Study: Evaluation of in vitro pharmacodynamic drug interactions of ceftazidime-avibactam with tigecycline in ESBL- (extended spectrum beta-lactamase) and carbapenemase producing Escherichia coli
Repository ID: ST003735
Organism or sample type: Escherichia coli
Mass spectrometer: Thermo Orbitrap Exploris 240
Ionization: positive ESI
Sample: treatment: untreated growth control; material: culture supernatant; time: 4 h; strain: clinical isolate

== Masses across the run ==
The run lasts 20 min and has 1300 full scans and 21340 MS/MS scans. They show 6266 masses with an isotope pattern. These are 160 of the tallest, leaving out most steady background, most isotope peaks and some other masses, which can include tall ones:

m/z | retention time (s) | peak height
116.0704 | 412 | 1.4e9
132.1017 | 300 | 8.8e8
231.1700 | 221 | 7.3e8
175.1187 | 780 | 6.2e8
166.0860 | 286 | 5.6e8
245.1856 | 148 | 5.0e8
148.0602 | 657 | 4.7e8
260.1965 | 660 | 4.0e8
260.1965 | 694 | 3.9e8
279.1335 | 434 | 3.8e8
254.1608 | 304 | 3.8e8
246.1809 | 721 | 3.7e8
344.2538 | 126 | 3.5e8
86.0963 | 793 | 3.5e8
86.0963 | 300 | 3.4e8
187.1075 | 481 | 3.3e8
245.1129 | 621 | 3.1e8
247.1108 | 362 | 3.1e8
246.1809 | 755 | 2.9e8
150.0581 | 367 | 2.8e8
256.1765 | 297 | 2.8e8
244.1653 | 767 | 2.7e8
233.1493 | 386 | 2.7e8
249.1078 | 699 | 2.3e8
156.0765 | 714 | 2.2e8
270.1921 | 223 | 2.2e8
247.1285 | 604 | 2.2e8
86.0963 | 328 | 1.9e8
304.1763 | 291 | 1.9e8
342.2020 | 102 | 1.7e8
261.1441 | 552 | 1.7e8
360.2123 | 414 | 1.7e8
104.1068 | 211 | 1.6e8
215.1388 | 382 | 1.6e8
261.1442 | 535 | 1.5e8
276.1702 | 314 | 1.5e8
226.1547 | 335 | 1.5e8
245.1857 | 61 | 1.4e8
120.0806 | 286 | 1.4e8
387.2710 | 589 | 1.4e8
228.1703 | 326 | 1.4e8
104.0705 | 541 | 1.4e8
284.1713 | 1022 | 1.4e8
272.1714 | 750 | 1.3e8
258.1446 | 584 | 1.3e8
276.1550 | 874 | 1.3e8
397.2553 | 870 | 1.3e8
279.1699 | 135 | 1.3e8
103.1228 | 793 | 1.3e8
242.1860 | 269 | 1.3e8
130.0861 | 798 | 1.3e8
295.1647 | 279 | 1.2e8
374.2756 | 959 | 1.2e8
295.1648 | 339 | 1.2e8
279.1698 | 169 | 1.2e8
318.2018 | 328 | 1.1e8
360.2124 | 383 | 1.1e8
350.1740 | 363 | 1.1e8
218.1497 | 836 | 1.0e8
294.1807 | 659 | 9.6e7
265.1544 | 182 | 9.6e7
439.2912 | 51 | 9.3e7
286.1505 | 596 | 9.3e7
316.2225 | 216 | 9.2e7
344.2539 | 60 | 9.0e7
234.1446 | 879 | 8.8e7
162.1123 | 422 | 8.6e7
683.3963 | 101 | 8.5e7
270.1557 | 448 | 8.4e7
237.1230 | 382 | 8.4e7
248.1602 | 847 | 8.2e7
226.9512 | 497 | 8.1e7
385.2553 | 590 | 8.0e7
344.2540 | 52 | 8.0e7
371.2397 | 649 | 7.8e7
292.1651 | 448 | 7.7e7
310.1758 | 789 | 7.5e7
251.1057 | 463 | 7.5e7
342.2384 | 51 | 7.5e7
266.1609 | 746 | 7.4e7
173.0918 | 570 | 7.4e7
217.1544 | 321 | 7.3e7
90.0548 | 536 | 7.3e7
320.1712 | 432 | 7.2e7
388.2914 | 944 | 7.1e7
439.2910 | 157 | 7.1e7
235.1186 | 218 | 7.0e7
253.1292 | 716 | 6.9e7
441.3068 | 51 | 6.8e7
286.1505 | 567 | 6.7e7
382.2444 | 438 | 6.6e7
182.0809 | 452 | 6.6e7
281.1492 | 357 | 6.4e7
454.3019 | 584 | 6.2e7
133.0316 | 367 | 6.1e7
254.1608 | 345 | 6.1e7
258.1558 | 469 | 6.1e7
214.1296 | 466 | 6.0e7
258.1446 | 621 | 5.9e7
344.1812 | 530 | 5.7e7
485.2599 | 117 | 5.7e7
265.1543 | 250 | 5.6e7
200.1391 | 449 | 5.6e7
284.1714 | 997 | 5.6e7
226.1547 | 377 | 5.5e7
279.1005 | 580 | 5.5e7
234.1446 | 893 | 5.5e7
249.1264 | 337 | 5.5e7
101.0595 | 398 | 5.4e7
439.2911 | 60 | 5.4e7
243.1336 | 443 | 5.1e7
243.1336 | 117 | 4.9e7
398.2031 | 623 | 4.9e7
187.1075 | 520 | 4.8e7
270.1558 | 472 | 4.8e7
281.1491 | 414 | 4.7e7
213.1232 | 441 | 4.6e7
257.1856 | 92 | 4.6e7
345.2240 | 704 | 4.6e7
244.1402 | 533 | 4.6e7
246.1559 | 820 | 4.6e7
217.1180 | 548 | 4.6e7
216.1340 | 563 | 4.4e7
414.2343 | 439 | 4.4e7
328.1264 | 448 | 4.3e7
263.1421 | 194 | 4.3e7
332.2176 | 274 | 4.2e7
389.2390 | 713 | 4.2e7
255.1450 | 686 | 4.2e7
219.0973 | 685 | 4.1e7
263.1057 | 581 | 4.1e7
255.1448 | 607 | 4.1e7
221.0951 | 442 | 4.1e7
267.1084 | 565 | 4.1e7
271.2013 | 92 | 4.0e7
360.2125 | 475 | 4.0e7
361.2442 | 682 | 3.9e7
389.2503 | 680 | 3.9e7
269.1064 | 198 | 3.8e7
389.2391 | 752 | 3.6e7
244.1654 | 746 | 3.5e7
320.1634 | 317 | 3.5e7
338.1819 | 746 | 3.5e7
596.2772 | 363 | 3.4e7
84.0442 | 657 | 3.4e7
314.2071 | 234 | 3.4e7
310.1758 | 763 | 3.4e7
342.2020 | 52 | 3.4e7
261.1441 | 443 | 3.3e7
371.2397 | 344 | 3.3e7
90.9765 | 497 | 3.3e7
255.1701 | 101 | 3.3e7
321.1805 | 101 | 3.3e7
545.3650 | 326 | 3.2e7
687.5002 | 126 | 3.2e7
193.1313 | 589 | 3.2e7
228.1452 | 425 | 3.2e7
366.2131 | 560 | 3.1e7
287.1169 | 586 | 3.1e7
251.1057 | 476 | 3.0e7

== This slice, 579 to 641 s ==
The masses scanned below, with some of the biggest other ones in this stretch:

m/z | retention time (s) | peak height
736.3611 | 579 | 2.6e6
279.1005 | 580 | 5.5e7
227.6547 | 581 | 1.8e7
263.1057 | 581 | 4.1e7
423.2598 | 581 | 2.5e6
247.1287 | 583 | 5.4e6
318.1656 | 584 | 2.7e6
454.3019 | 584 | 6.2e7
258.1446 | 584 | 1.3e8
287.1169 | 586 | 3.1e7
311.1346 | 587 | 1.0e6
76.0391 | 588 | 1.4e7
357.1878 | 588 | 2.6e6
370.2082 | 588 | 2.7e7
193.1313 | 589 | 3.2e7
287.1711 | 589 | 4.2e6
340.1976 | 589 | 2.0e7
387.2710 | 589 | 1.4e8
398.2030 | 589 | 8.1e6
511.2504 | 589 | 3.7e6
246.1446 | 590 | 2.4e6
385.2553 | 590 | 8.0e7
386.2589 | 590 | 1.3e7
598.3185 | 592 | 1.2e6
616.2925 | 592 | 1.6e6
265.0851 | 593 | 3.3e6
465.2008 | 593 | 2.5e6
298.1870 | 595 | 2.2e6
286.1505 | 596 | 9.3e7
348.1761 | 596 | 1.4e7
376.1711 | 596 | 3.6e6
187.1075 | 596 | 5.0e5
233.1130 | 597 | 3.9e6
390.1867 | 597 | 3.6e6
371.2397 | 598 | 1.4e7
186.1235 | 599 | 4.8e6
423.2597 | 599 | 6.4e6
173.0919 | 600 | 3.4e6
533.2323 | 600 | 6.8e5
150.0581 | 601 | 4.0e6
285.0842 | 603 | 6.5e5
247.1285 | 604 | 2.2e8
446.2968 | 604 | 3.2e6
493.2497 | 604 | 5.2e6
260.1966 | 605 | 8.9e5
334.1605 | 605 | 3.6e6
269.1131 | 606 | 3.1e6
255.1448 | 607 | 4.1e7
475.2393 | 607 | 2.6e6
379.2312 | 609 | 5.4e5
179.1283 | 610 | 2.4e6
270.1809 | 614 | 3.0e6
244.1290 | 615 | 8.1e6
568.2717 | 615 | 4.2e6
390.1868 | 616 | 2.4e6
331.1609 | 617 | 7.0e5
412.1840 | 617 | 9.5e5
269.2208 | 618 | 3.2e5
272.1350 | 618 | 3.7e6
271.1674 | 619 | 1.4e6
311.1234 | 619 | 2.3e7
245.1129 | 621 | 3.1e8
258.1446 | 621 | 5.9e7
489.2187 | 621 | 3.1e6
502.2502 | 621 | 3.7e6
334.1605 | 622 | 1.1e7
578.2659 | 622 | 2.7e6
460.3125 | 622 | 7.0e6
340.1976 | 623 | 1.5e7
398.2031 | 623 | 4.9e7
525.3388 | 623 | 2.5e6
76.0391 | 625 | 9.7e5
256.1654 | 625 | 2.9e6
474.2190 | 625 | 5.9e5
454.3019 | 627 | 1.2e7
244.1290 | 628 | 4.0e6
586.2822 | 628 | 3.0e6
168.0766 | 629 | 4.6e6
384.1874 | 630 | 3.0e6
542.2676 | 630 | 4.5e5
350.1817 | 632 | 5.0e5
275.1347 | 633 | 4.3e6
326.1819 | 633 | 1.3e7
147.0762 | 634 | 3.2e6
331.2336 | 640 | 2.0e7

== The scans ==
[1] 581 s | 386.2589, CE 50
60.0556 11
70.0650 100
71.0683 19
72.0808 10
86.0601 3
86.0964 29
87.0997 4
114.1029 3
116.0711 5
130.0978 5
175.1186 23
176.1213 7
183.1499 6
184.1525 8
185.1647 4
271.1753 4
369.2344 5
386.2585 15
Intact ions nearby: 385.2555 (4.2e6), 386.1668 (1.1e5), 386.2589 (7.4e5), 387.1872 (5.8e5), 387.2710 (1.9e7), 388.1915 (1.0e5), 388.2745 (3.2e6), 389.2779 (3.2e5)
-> Ion C17H33N6O4+, likely [M+H]+ of C17H32N6O4; structure open. What was isolated is the M+1 isotope of that ion.

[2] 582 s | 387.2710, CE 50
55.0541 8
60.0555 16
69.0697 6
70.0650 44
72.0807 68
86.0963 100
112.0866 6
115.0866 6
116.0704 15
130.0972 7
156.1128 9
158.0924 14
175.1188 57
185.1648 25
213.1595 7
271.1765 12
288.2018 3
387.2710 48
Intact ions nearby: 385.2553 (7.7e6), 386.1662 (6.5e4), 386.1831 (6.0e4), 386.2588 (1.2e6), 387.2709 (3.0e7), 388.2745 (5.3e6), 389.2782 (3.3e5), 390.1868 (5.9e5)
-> Tentatively VIR, CCC(C)C(NC(=O)C(N)C(C)C)C(=O)NC(CCCN=C(N)N)C(=O)O or a related isomer (C17H34N6O4, [M+H]+).
Possible structures for C17H34N6O4 [M+H]+ (probability):
- VIR, CCC(C)C(NC(=O)C(N)C(C)C)C(=O)NC(CCCN=C(N)N)C(=O)O (0.18)
- valylleucylarginine, CC(C)CC(NC(=O)C(N)C(C)C)C(=O)NC(CCCN=C(N)N)C(=O)O (0.10)
- not listed (0.72)
Peak assignments:
- m/z 55.0541 C4H7+
- m/z 69.0697 C5H9+
- m/z 70.0650 C4H8N+
- m/z 72.0807 C4H10N+
- m/z 86.0963 C5H12N+
- m/z 112.0866 C5H10N3+
- m/z 115.0866 C5H11N2O+
- m/z 116.0704 C5H10NO2+
- m/z 130.0972 C5H12N3O+
- m/z 156.1128 C7H14N3O+
- m/z 158.0924 C6H12N3O2+
- m/z 175.1188 C6H15N4O2+
- m/z 185.1648 C10H21N2O+
- m/z 213.1595 C11H21N2O2+
- m/z 271.1765 C12H23N4O3+
- m/z 387.2710 C17H35N6O4+ (precursor)

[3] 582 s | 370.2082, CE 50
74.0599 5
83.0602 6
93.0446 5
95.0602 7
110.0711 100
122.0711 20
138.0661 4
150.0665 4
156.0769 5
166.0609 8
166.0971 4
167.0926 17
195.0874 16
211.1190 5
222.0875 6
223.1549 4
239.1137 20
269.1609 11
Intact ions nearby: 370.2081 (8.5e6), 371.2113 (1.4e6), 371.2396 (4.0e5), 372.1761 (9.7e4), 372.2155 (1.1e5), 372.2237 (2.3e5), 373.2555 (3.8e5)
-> Tentatively CCC(C)C(NC(=O)C(Cc1cnc[nH]1)NC(=O)C(N)C(C)O)C(=O)O or a related isomer (C16H27N5O5, [M+H]+). Likely class: Polypeptides.
Peak assignments:
- m/z 74.0599 C3H8NO+
- m/z 83.0602 C4H7N2+
- m/z 93.0446 C5H5N2+
- m/z 95.0602 C5H7N2+
- m/z 110.0711 C5H8N3+
- m/z 122.0711 C6H8N3+
- m/z 138.0661 C6H8N3O+
- m/z 150.0665 C7H8N3O+
- m/z 156.0769 C6H10N3O2+
- m/z 166.0609 C7H8N3O2+
- m/z 166.0971 C8H12N3O+
- m/z 167.0926 C7H11N4O+
- m/z 195.0874 C8H11N4O2+
- m/z 211.1190 C9H15N4O2+
- m/z 222.0875 C10H12N3O3+
- m/z 223.1549 C11H19N4O+
- m/z 239.1137 C10H15N4O3+
- m/z 269.1609 C12H21N4O3+

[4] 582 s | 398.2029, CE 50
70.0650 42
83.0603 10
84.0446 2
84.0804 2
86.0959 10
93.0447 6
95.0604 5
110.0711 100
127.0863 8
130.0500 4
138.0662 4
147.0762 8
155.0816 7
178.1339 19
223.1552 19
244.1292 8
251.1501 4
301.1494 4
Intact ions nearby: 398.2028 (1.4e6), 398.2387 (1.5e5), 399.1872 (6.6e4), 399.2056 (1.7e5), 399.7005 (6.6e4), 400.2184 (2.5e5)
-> Tentatively CC(C)CC(NC(=O)C(N)Cc1cnc[nH]1)C(=O)NC(CCC(=O)O)C(=O)O or a related isomer (C17H27N5O6, [M+H]+).
Peak assignments:
- m/z 70.0650 C4H8N+
- m/z 83.0603 C4H7N2+
- m/z 86.0959 C5H12N+
- m/z 93.0447 C5H5N2+
- m/z 95.0604 C5H7N2+
- m/z 110.0711 C5H8N3+
- m/z 127.0863 C6H11N2O+
- m/z 147.0762 C5H11N2O3+
- m/z 155.0816 C7H11N2O2+
- m/z 178.1339 C10H16N3+
- m/z 223.1552 C11H19N4O+
- m/z 244.1292 C10H18N3O4+
- m/z 301.1494 C12H21N4O5+

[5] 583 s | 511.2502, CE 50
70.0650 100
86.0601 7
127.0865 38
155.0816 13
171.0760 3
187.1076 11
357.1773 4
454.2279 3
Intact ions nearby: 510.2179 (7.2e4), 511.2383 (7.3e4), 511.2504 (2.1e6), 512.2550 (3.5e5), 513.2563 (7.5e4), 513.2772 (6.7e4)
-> Tentatively CC(NC(=O)C1CCCN1C(=O)CNC(=O)C1CC(O)CN1C(=O)C1CCCN1C(=O)CN)C(=O)O or a related isomer (C22H34N6O8, [M+H]+). Likely class: Polypeptides.
Peak assignments:
- m/z 70.0650 C4H8N+
- m/z 86.0601 C4H8NO+
- m/z 127.0865 C6H11N2O+
- m/z 155.0816 C7H11N2O2+
- m/z 187.1076 C8H15N2O3+
- m/z 357.1773 C15H25N4O6+

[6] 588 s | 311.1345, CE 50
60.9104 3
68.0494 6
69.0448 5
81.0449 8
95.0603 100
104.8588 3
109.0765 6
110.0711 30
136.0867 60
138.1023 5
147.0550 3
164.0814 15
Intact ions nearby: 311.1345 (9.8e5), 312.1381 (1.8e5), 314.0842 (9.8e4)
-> Ion formula probably C13H19N4O5+.
Peak assignments:
- m/z 68.0494 C4H6N+
- m/z 69.0448 C3H5N2+
- m/z 81.0449 C4H5N2+
- m/z 95.0603 C5H7N2+
- m/z 109.0765 C6H9N2+
- m/z 110.0711 C5H8N3+
- m/z 136.0867 C7H10N3+
- m/z 138.1023 C7H12N3+
- m/z 164.0814 C8H10N3O+

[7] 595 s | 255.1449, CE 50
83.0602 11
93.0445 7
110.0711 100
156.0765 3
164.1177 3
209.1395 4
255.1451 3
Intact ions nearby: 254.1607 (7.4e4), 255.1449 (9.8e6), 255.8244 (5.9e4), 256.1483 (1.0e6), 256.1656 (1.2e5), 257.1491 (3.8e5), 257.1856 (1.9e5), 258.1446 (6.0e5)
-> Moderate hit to histidyl-dl-valine, CC(C)C(NC(=O)C(N)Cc1c[nH]cn1)C(=O)O; C11H18N4O3 as [M+H]+. The formula is firmer than the structure.
Peak assignments:
- m/z 83.0602 C4H7N2+
- m/z 93.0445 C5H5N2+
- m/z 110.0711 C5H8N3+
- m/z 156.0765 C6H10N3O2+
- m/z 164.1177 C9H14N3+
- m/z 209.1395 C10H17N4O+
- m/z 255.1451 C11H19N4O3+ (precursor)

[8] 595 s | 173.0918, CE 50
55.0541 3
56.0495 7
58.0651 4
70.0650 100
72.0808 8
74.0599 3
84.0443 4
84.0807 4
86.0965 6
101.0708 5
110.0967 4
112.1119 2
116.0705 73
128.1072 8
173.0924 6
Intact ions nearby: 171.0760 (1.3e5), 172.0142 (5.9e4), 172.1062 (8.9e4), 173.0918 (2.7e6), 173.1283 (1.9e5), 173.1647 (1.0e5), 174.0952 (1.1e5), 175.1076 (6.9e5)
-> [M+H]+ of C7H12N2O3: Glycyl-L-proline, NCC(=O)N1CCCC1C(=O)O, or an isomer much like it. Likely class: Carboxylic acids and derivatives.
Peak assignments:
- m/z 56.0495 C3H6N+
- m/z 70.0650 C4H8N+
- m/z 72.0808 C4H10N+
- m/z 84.0807 C5H10N+
- m/z 86.0965 C5H12N+
- m/z 101.0708 C4H9N2O+
- m/z 116.0705 C5H10NO2+
- m/z 173.0924 C7H13N2O3+ (precursor)

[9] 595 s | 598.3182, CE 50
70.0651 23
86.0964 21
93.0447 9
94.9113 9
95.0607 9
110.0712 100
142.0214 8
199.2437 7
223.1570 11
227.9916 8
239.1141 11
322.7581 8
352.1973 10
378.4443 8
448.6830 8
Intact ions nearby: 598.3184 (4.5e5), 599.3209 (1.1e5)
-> Ion C26H44N7O9+, likely [M+H]+ of C26H43N7O9; structure open.
Peak assignments:
- m/z 70.0651 C4H8N+
- m/z 86.0964 C5H12N+
- m/z 93.0447 C5H5N2+
- m/z 95.0607 C5H7N2+
- m/z 110.0712 C5H8N3+
- m/z 223.1570 C13H21NO2+•
- m/z 239.1141 C10H15N4O3+
- m/z 352.1973 C16H26N5O4+

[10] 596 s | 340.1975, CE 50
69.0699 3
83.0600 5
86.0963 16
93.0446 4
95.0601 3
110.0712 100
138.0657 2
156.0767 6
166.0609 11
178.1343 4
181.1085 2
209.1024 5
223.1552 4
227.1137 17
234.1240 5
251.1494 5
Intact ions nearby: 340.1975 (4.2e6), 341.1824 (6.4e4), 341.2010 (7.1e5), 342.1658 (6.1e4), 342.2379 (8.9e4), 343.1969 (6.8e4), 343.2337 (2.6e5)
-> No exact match. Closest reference: Histidinyl-Isoleucine, CCC(C)C(NC(=O)C(N)Cc1c[nH]cn1)C(=O)O ([M+H]+ 269.1608), shifted by +71.0371 (+C3H5NO). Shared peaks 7, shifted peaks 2. So [M+H]+ of C15H25N5O4. Suggests an alanine-size residue added. The link is tentative.
Peak assignments:
- m/z 83.0600 C4H7N2+
- m/z 86.0963 C5H12N+
- m/z 93.0446 C5H5N2+
- m/z 95.0601 C5H7N2+
- m/z 110.0712 C5H8N3+
- m/z 138.0657 C6H8N3O+
- m/z 156.0767 C6H10N3O2+
- m/z 166.0609 C7H8N3O2+
- m/z 178.1343 C10H16N3+
- m/z 181.1085 C8H13N4O+
- m/z 209.1024 C9H13N4O2+
- m/z 223.1552 C11H19N4O+
- m/z 227.1137 C9H15N4O3+
- m/z 251.1494 C12H19N4O2+

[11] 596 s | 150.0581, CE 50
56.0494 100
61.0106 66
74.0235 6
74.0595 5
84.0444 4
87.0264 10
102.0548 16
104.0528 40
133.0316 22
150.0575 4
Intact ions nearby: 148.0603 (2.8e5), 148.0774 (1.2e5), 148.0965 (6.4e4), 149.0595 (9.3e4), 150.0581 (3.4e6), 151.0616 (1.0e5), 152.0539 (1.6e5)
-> C5H11NO2S, seen as [M+H]+. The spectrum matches Methionine, CSCCC(N)C(=O)O (MSI level 2).
Peak assignments:
- m/z 56.0494 C3H6N+
- m/z 61.0106 C2H5S+
- m/z 74.0235 C2H4NO2+
- m/z 74.0595 C3H8NO+
- m/z 84.0444 C4H6NO+
- m/z 87.0264 C4H7S+
- m/z 102.0548 C4H8NO2+
- m/z 104.0528 C4H10NS+
- m/z 133.0316 C5H9O2S+
- m/z 150.0575 C5H12NO2S+ (precursor)

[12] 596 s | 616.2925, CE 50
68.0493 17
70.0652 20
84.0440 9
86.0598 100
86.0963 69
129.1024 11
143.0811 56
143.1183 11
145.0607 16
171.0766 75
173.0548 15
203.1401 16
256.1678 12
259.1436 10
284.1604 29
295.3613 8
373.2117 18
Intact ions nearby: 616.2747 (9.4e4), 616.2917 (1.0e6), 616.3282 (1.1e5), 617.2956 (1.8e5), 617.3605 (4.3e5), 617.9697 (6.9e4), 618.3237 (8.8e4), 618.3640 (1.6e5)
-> Ion C25H42N7O11+, likely [M+H]+ of C25H41N7O11; structure open. Likely class: Carboxylic acids and derivatives.
Peak assignments:
- m/z 68.0493 C4H6N+
- m/z 70.0652 C4H8N+
- m/z 84.0440 C4H6NO+
- m/z 86.0598 C4H8NO+
- m/z 86.0963 C5H12N+
- m/z 129.1024 C6H13N2O+
- m/z 143.0811 C6H11N2O2+
- m/z 143.1183 C7H15N2O+
- m/z 145.0607 C5H9N2O3+
- m/z 171.0766 C7H11N2O3+
- m/z 173.0548 C6H9N2O4+
- m/z 256.1678 C15H20N4+•
- m/z 259.1436 C15H19N2O2+
- m/z 284.1604 C13H22N3O4+
- m/z 373.2117 C21H29N2O4+

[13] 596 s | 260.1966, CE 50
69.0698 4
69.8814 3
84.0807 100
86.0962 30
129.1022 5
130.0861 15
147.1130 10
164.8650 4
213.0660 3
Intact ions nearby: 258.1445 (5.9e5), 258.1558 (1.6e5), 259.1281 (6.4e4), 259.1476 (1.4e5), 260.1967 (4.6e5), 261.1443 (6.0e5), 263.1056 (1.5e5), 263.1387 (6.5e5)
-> [M+H]+ of C12H25N3O3. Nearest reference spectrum H-Lys-Leu-OH, CC(C)CC(NC(=O)C(N)CCCCN)C(=O)O; the fit is partial, so an isomer is as likely. Could also be Lysyl-Isoleucine (CCC(C)C(NC(=O)C(N)CCCCN)C(=O)O).
Peak assignments:
- m/z 84.0807 C5H10N+
- m/z 86.0962 C5H12N+
- m/z 129.1022 C6H13N2O+
- m/z 130.0861 C6H12NO2+
- m/z 147.1130 C6H15N2O2+

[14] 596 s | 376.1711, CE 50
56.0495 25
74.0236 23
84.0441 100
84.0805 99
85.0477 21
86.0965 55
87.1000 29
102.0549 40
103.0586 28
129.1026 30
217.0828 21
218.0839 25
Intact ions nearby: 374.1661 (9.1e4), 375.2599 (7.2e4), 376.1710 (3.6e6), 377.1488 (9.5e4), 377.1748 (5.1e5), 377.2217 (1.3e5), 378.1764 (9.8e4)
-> Ion C15H26N3O8+, likely [M+H]+ of C15H25N3O8; structure open.
Peak assignments:
- m/z 56.0495 C3H6N+
- m/z 74.0236 C2H4NO2+
- m/z 84.0441 C4H6NO+
- m/z 84.0805 C5H10N+
- m/z 86.0965 C5H12N+
- m/z 102.0549 C4H8NO2+
- m/z 129.1026 C6H13N2O+

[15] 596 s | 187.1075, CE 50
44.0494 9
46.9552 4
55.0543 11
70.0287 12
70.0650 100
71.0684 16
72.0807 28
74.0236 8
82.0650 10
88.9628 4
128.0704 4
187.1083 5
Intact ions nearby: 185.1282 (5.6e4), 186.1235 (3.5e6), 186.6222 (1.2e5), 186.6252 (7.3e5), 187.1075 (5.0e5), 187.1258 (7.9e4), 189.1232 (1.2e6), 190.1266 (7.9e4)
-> Ion C8H15N2O3+, likely [M+H]+ of C8H14N2O3; structure open. Likely class: Carboxylic acids and derivatives.
Peak assignments:
- m/z 44.0494 C2H6N+
- m/z 55.0543 C4H7+
- m/z 70.0287 C3H4NO+
- m/z 70.0650 C4H8N+
- m/z 72.0807 C4H10N+
- m/z 74.0236 C2H4NO2+
- m/z 82.0650 C5H8N+
- m/z 128.0704 C6H10NO2+
- m/z 187.1083 C8H15N2O3+ (precursor)

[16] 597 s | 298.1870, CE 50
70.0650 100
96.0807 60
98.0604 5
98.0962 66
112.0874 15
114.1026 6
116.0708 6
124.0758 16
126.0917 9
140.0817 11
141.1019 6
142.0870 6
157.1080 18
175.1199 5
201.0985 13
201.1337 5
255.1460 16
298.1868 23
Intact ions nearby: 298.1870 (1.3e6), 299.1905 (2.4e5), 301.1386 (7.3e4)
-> Ion formula C13H24N5O3+; adduct and structure open. Likely class: Carboxylic acids and derivatives.
Peak assignments:
- m/z 70.0650 C4H8N+
- m/z 96.0807 C6H10N+
- m/z 98.0604 C5H8NO+
- m/z 98.0962 C6H12N+
- m/z 112.0874 C5H10N3+
- m/z 114.1026 C5H12N3+
- m/z 116.0708 C5H10NO2+
- m/z 124.0758 C7H10NO+
- m/z 126.0917 C7H12NO+
- m/z 140.0817 C6H10N3O+
- m/z 141.1019 C7H13N2O+
- m/z 142.0870 C7H12NO2+
- m/z 157.1080 C6H13N4O+
- m/z 201.0985 C7H13N4O3+
- m/z 201.1337 C8H17N4O2+
- m/z 298.1868 C13H24N5O3+ (precursor)

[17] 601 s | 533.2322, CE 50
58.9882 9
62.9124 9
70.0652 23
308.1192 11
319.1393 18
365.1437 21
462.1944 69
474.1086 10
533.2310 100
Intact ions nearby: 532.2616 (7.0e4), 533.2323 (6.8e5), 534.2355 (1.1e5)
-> Ion C22H34N6NaO8+, likely [M+Na]+ of C22H34N6O8; structure open.
Possible structures for C22H34N6O8 [M+Na]+ (probability):
- CC(NC(=O)C1CCCN1C(=O)CNC(=O)C1CC(O)CN1C(=O)C1CCCN1C(=O)CN)C(=O)O (0.10)
- not listed (0.90)
Peak assignments:
- m/z 70.0652 C4H8N+
- m/z 308.1192 C9H18N5O7+
- m/z 365.1437 C14H22N4NaO6+
- m/z 462.1944 C19H29N5NaO7+
- m/z 533.2310 C22H34N6NaO8+ (precursor)

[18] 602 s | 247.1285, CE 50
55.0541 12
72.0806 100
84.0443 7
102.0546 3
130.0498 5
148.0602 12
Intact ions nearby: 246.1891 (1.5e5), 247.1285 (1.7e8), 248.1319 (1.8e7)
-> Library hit: Val-Glu; C10H18N2O5; [M+H]+; CC(C)C(N)C(=O)NC(CCC(=O)O)C(=O)O.
Peak assignments:
- m/z 55.0541 C4H7+
- m/z 72.0806 C4H10N+ valine immonium
- m/z 84.0443 C4H6NO+
- m/z 102.0546 C4H8NO2+
- m/z 130.0498 C5H8NO3+
- m/z 148.0602 C5H10NO4+ (*NC(CCC(=O)O)C(=O)O)

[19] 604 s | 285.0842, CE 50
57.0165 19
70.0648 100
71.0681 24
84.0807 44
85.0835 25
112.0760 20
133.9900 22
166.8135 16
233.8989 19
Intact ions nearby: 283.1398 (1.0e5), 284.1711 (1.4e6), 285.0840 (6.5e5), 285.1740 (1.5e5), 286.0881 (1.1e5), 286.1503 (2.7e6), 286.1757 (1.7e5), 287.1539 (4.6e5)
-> Comes out with scan 18, and the two masses fit one molecule, C10H18N2O5, as [M+H]+ there and [M+K]+ here. The ion is then C10H18KN2O5+.
Peak assignments:
- m/z 70.0648 C4H8N+
- m/z 84.0807 C5H10N+
- m/z 112.0760 C6H10NO+

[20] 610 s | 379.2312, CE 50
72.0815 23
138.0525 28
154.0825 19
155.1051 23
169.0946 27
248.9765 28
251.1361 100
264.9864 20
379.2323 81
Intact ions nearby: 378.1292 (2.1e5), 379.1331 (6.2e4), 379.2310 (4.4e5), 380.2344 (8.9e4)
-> Ion C17H32N4NaO4+, likely [M+Na]+ of C17H32N4O4; structure open. This ion alone may not settle the call.
Peak assignments:
- m/z 72.0815 C4H10N+
- m/z 138.0525 C5H9NNaO2+
- m/z 154.0825 C3H12N3O4+
- m/z 169.0946 C6H14N2NaO2+
- m/z 251.1361 C11H20N2NaO3+
- m/z 379.2323 C17H32N4NaO4+ (precursor)

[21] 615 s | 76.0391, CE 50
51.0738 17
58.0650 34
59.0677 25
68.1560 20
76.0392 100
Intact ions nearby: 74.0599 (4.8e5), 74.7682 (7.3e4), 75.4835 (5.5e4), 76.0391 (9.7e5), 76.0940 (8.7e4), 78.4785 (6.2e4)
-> Ion formula probably C2H6NO2+.

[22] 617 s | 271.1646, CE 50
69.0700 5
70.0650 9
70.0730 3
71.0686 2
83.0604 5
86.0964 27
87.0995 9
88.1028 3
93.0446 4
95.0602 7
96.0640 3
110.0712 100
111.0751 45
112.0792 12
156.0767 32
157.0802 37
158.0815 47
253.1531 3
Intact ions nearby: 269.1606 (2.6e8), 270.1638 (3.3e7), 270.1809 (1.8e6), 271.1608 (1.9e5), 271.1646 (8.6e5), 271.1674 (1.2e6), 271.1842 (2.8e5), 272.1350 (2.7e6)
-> Small ions: 158.0815 C7H12NO3+, 110.0712 C5H8N3+, 95.0602 C5H7N2+, 86.0964 C5H12N+, 70.0650 C4H8N+. Commonly read as 110.0712 (histidine immonium), 86.0964 (leucine or isoleucine immonium), though other structures fit. The spectrum may be mixed.

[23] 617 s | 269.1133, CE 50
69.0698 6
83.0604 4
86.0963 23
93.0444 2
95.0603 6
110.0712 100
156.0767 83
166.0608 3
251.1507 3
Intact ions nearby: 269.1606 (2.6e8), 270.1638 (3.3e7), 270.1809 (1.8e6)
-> Small ions: 110.0712 C5H8N3+, 95.0603 C5H7N2+, 86.0963 C5H12N+, 69.0698 C5H9+. Commonly read as 110.0712 (histidine immonium), 86.0963 (leucine or isoleucine immonium), though other structures fit. The spectrum may be mixed.

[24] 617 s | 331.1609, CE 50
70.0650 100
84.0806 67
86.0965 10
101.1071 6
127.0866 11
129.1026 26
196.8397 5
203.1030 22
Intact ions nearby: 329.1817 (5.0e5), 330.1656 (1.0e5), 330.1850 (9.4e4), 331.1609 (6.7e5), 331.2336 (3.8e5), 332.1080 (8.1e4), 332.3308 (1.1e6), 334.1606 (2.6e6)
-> Ion C13H23N4O6+, likely [M+H]+ of C13H22N4O6; structure open. Likely class: Polypeptides.
Peak assignments:
- m/z 70.0650 C4H8N+
- m/z 84.0806 C5H10N+
- m/z 86.0965 C5H12N+
- m/z 101.1071 C5H13N2+
- m/z 127.0866 C6H11N2O+
- m/z 129.1026 C6H13N2O+
- m/z 203.1030 C8H15N2O4+

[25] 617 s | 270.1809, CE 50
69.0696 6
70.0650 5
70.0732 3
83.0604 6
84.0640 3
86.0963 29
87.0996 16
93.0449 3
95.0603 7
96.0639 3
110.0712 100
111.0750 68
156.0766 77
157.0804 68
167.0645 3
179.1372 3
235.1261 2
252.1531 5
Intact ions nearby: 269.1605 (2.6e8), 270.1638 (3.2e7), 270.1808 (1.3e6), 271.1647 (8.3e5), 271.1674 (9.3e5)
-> Ion formula C13H24N3O3+; adduct and structure open. This scan alone may not settle the call. The spectrum may be mixed.
Peak assignments:
- m/z 69.0696 C5H9+
- m/z 70.0650 C4H8N+
- m/z 83.0604 C4H7N2+
- m/z 86.0963 C5H12N+
- m/z 95.0603 C5H7N2+
- m/z 110.0712 C5H8N3+
- m/z 156.0766 C6H10N3O2+

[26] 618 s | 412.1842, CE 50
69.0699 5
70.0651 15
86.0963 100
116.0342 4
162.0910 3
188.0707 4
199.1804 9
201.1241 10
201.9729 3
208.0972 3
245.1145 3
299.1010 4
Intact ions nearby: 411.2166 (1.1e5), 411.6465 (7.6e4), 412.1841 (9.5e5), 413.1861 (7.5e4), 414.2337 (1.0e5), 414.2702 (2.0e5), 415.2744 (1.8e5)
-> Ion formula probably C15H31N3O8P+.
Peak assignments:
- m/z 69.0699 C5H9+
- m/z 70.0651 C4H8N+
- m/z 86.0963 C5H12N+
- m/z 199.1804 C11H23N2O+
- m/z 201.1241 C9H17N2O3+

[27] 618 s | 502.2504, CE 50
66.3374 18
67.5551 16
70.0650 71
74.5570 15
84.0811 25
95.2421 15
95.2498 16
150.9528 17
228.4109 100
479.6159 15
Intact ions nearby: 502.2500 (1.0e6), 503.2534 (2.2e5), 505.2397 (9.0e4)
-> Ion formula C21H36N5O9+; adduct and structure open. This scan alone may not settle the call. Some main peaks are unassigned, so the spectrum may be mixed.

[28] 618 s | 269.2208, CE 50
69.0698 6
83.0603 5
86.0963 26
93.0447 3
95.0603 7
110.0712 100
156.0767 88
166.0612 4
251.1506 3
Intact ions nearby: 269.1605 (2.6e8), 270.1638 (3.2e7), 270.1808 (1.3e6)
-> Small ions: 95.0603 C5H7N2+, 86.0963 C5H12N+, 83.0603 C4H7N2+, 69.0698 C5H9+. Commonly read as 86.0963 (leucine or isoleucine immonium), though other structures fit. The spectrum may be mixed.

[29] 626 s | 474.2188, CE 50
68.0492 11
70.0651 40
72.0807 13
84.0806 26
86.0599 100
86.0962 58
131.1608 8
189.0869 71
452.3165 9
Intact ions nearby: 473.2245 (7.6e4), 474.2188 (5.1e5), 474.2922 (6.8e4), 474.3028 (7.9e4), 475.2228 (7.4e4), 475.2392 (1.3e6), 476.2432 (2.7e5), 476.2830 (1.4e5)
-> Ion C19H32N5O9+, likely [M+H]+ of C19H31N5O9; structure open.
Peak assignments:
- m/z 68.0492 C4H6N+
- m/z 70.0651 C4H8N+
- m/z 72.0807 C4H10N+
- m/z 84.0806 C5H10N+
- m/z 86.0599 C4H8NO+
- m/z 86.0962 C5H12N+
- m/z 189.0869 C7H13N2O4+

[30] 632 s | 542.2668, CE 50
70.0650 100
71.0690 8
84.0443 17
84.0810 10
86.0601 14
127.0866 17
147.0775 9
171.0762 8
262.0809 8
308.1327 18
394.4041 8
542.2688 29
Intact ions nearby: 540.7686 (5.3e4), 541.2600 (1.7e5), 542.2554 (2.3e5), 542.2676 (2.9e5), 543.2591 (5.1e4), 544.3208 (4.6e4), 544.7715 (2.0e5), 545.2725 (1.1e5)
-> Small ions: 171.0762 C7H11N2O3+, 127.0866 C6H11N2O+, 86.0601 C4H8NO+, 84.0810 C5H10N+, 84.0443 C4H6NO+, 70.0650 C4H8N+. Commonly read as 84.0443 (glutamate or glutamine fragment), 70.0650 (proline immonium), though other structures fit.

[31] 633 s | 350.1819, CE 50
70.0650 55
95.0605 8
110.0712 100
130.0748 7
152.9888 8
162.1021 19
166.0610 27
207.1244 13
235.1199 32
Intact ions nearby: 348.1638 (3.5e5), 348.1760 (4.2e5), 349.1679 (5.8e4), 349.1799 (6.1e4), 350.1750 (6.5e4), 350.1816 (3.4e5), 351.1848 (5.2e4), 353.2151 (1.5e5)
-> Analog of Pglu-his-pro (O=C1CCC(C(=O)NC(Cc2cnc[nH]2)C(=O)N2CCCC2C(=O)O)N1); mass difference -13.9793, +H2 -O. 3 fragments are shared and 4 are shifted. Formula C16H23N5O4, [M+H]+. Reads as a carbonyl reduced to CH2. The scaffold is a hypothesis.
Peak assignments:
- m/z 70.0650 C4H8N+
- m/z 95.0605 C5H7N2+
- m/z 110.0712 C5H8N3+
- m/z 162.1021 C9H12N3+
- m/z 166.0610 C7H8N3O2+
- m/z 207.1244 C10H15N4O+
- m/z 235.1199 C13H17NO3+•

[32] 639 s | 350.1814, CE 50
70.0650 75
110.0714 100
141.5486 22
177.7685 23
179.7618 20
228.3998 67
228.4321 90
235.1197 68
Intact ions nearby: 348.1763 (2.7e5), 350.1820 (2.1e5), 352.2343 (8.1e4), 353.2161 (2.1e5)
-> Ion C16H24N5O4+, likely [M+H]+ of C16H23N5O4; structure open. Likely class: Polypeptides.
Possible structures for C16H23N5O4 [M+H]+ (probability):
- O=C(NC(Cc1cnc[nH]1)C(=O)N1CCCC1C(=O)O)C1CCCN1 (0.46)
- NC(Cc1cnc[nH]1)C(=O)N1CCCC1C(=O)N1CCCC1C(=O)O (0.22)
- not listed (0.32)
Peak assignments:
- m/z 70.0650 C4H8N+
- m/z 110.0714 C5H8N3+

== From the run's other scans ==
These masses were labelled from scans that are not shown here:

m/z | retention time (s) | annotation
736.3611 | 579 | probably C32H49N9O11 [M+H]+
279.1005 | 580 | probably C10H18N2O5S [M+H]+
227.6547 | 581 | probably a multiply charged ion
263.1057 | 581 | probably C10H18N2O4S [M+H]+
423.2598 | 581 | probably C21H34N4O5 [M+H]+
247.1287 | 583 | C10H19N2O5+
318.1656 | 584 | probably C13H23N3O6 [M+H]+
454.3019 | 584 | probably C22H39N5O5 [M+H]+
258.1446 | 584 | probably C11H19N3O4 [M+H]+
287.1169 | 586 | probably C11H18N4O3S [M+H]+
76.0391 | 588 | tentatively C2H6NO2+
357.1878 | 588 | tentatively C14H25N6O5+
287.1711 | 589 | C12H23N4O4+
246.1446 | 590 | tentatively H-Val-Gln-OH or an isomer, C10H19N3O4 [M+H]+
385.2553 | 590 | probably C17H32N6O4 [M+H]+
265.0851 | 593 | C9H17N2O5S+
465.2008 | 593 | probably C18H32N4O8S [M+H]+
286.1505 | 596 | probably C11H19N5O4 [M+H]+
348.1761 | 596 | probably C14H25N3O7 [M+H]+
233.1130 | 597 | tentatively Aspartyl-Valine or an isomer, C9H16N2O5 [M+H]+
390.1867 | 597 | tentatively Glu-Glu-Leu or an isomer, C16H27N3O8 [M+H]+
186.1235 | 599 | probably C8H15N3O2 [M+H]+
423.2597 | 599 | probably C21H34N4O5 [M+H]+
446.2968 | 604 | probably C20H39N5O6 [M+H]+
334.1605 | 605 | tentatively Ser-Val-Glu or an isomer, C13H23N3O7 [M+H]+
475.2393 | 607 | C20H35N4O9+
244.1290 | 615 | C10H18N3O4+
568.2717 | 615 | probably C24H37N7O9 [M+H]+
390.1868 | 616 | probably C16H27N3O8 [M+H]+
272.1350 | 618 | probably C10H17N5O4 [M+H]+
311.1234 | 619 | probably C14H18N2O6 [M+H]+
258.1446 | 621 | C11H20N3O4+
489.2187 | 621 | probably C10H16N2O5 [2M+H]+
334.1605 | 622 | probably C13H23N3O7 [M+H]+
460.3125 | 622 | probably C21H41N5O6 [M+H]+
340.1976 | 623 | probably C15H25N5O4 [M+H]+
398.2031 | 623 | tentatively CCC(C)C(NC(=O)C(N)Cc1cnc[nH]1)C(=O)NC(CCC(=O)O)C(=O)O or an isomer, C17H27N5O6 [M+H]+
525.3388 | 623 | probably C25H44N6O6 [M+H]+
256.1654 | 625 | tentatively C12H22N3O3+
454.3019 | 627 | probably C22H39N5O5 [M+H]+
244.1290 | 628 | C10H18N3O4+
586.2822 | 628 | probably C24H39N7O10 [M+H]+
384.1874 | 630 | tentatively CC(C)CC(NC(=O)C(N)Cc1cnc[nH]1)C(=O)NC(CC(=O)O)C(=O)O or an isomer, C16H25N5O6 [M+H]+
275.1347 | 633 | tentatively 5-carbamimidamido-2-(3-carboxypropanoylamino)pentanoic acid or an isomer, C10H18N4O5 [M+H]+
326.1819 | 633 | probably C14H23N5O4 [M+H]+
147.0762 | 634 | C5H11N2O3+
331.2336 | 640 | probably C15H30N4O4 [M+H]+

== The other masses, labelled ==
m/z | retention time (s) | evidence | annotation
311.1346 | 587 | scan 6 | tentatively C13H19N4O5+
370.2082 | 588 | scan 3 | tentatively CCC(C)C(NC(=O)C(Cc1cnc[nH]1)NC(=O)C(N)C(C)O)C(=O)O or an isomer, C16H27N5O5 [M+H]+
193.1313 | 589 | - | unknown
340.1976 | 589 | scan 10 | probably C15H25N5O4 [M+H]+
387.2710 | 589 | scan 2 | tentatively VIR or an isomer, C17H34N6O4 [M+H]+
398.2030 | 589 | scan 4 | tentatively CC(C)CC(NC(=O)C(N)Cc1cnc[nH]1)C(=O)NC(CCC(=O)O)C(=O)O or an isomer, C17H27N5O6 [M+H]+
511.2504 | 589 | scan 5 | tentatively CC(NC(=O)C1CCCN1C(=O)CNC(=O)C1CC(O)CN1C(=O)C1CCCN1C(=O)CN)C(=O)O or an isomer, C22H34N6O8 [M+H]+
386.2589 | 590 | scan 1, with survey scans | probably an isotope peak of 385.2553
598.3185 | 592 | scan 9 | probably C26H43N7O9 [M+H]+
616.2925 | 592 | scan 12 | probably C25H41N7O11 [M+H]+
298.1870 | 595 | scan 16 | C13H24N5O3+
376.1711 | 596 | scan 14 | probably C15H25N3O8 [M+H]+
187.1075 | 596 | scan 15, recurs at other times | probably C8H14N2O3 [M+H]+ (perhaps background, or a peak's tail)
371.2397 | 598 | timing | probably [2M+H]+ of the molecule that gives 186.1235 (C8H15N3O2)
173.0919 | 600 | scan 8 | Glycyl-L-proline or an isomer, C7H12N2O3 [M+H]+
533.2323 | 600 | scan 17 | probably C22H34N6O8 [M+Na]+
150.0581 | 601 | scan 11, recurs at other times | putatively Methionine, C5H11NO2S [M+H]+ (perhaps background, or a peak's tail)
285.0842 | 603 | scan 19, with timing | probably [M+K]+ of the molecule that gives 247.1285 (putatively Val-Glu)
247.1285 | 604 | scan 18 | putatively Val-Glu, C10H18N2O5 [M+H]+
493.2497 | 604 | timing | probably [2M+H]+ of the molecule that gives 247.1285 (putatively Val-Glu)
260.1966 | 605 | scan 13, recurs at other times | tentatively H-Lys-Leu-OH or an isomer, C12H25N3O3 [M+H]+ (perhaps background, or a peak's tail)
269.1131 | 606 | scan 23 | unknown
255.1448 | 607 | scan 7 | tentatively histidyl-dl-valine or an isomer, C11H18N4O3 [M+H]+
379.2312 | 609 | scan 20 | probably C17H32N4O4 [M+Na]+
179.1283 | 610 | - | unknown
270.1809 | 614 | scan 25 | probably C13H24N3O3+ (the spectrum may be mixed)
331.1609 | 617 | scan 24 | probably C13H22N4O6 [M+H]+
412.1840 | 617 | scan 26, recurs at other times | tentatively C15H31N3O8P+ (perhaps background, or a peak's tail)
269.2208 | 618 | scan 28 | unknown
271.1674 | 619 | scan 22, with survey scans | probably an isotope peak of 269.1605
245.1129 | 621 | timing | probably [M+H]+ of the molecule that gives 489.2187 (C10H16N2O5)
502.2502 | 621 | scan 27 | probably C21H36N5O9+ (the spectrum may be mixed)
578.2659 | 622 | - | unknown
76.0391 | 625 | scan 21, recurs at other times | tentatively C2H6NO2+ (perhaps background, or a peak's tail)
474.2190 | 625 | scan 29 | probably C19H31N5O9 [M+H]+
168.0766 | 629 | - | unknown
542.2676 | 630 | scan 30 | unknown
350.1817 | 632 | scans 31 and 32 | probably C16H23N5O4 [M+H]+

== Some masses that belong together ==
- At 599 s, 2 masses probably come from one molecule, C8H15N3O2: 186.1235 [M+H]+ and 371.2397 [2M+H]+.
- At 604 s, 3 masses probably come from one molecule, putatively Val-Glu (C10H18N2O5): 247.1285 [M+H]+, 285.0842 [M+K]+ and 493.2497 [2M+H]+.
- At 621 s, 2 masses probably come from one molecule, C10H16N2O5: 489.2187 [2M+H]+ and 245.1129 [M+H]+.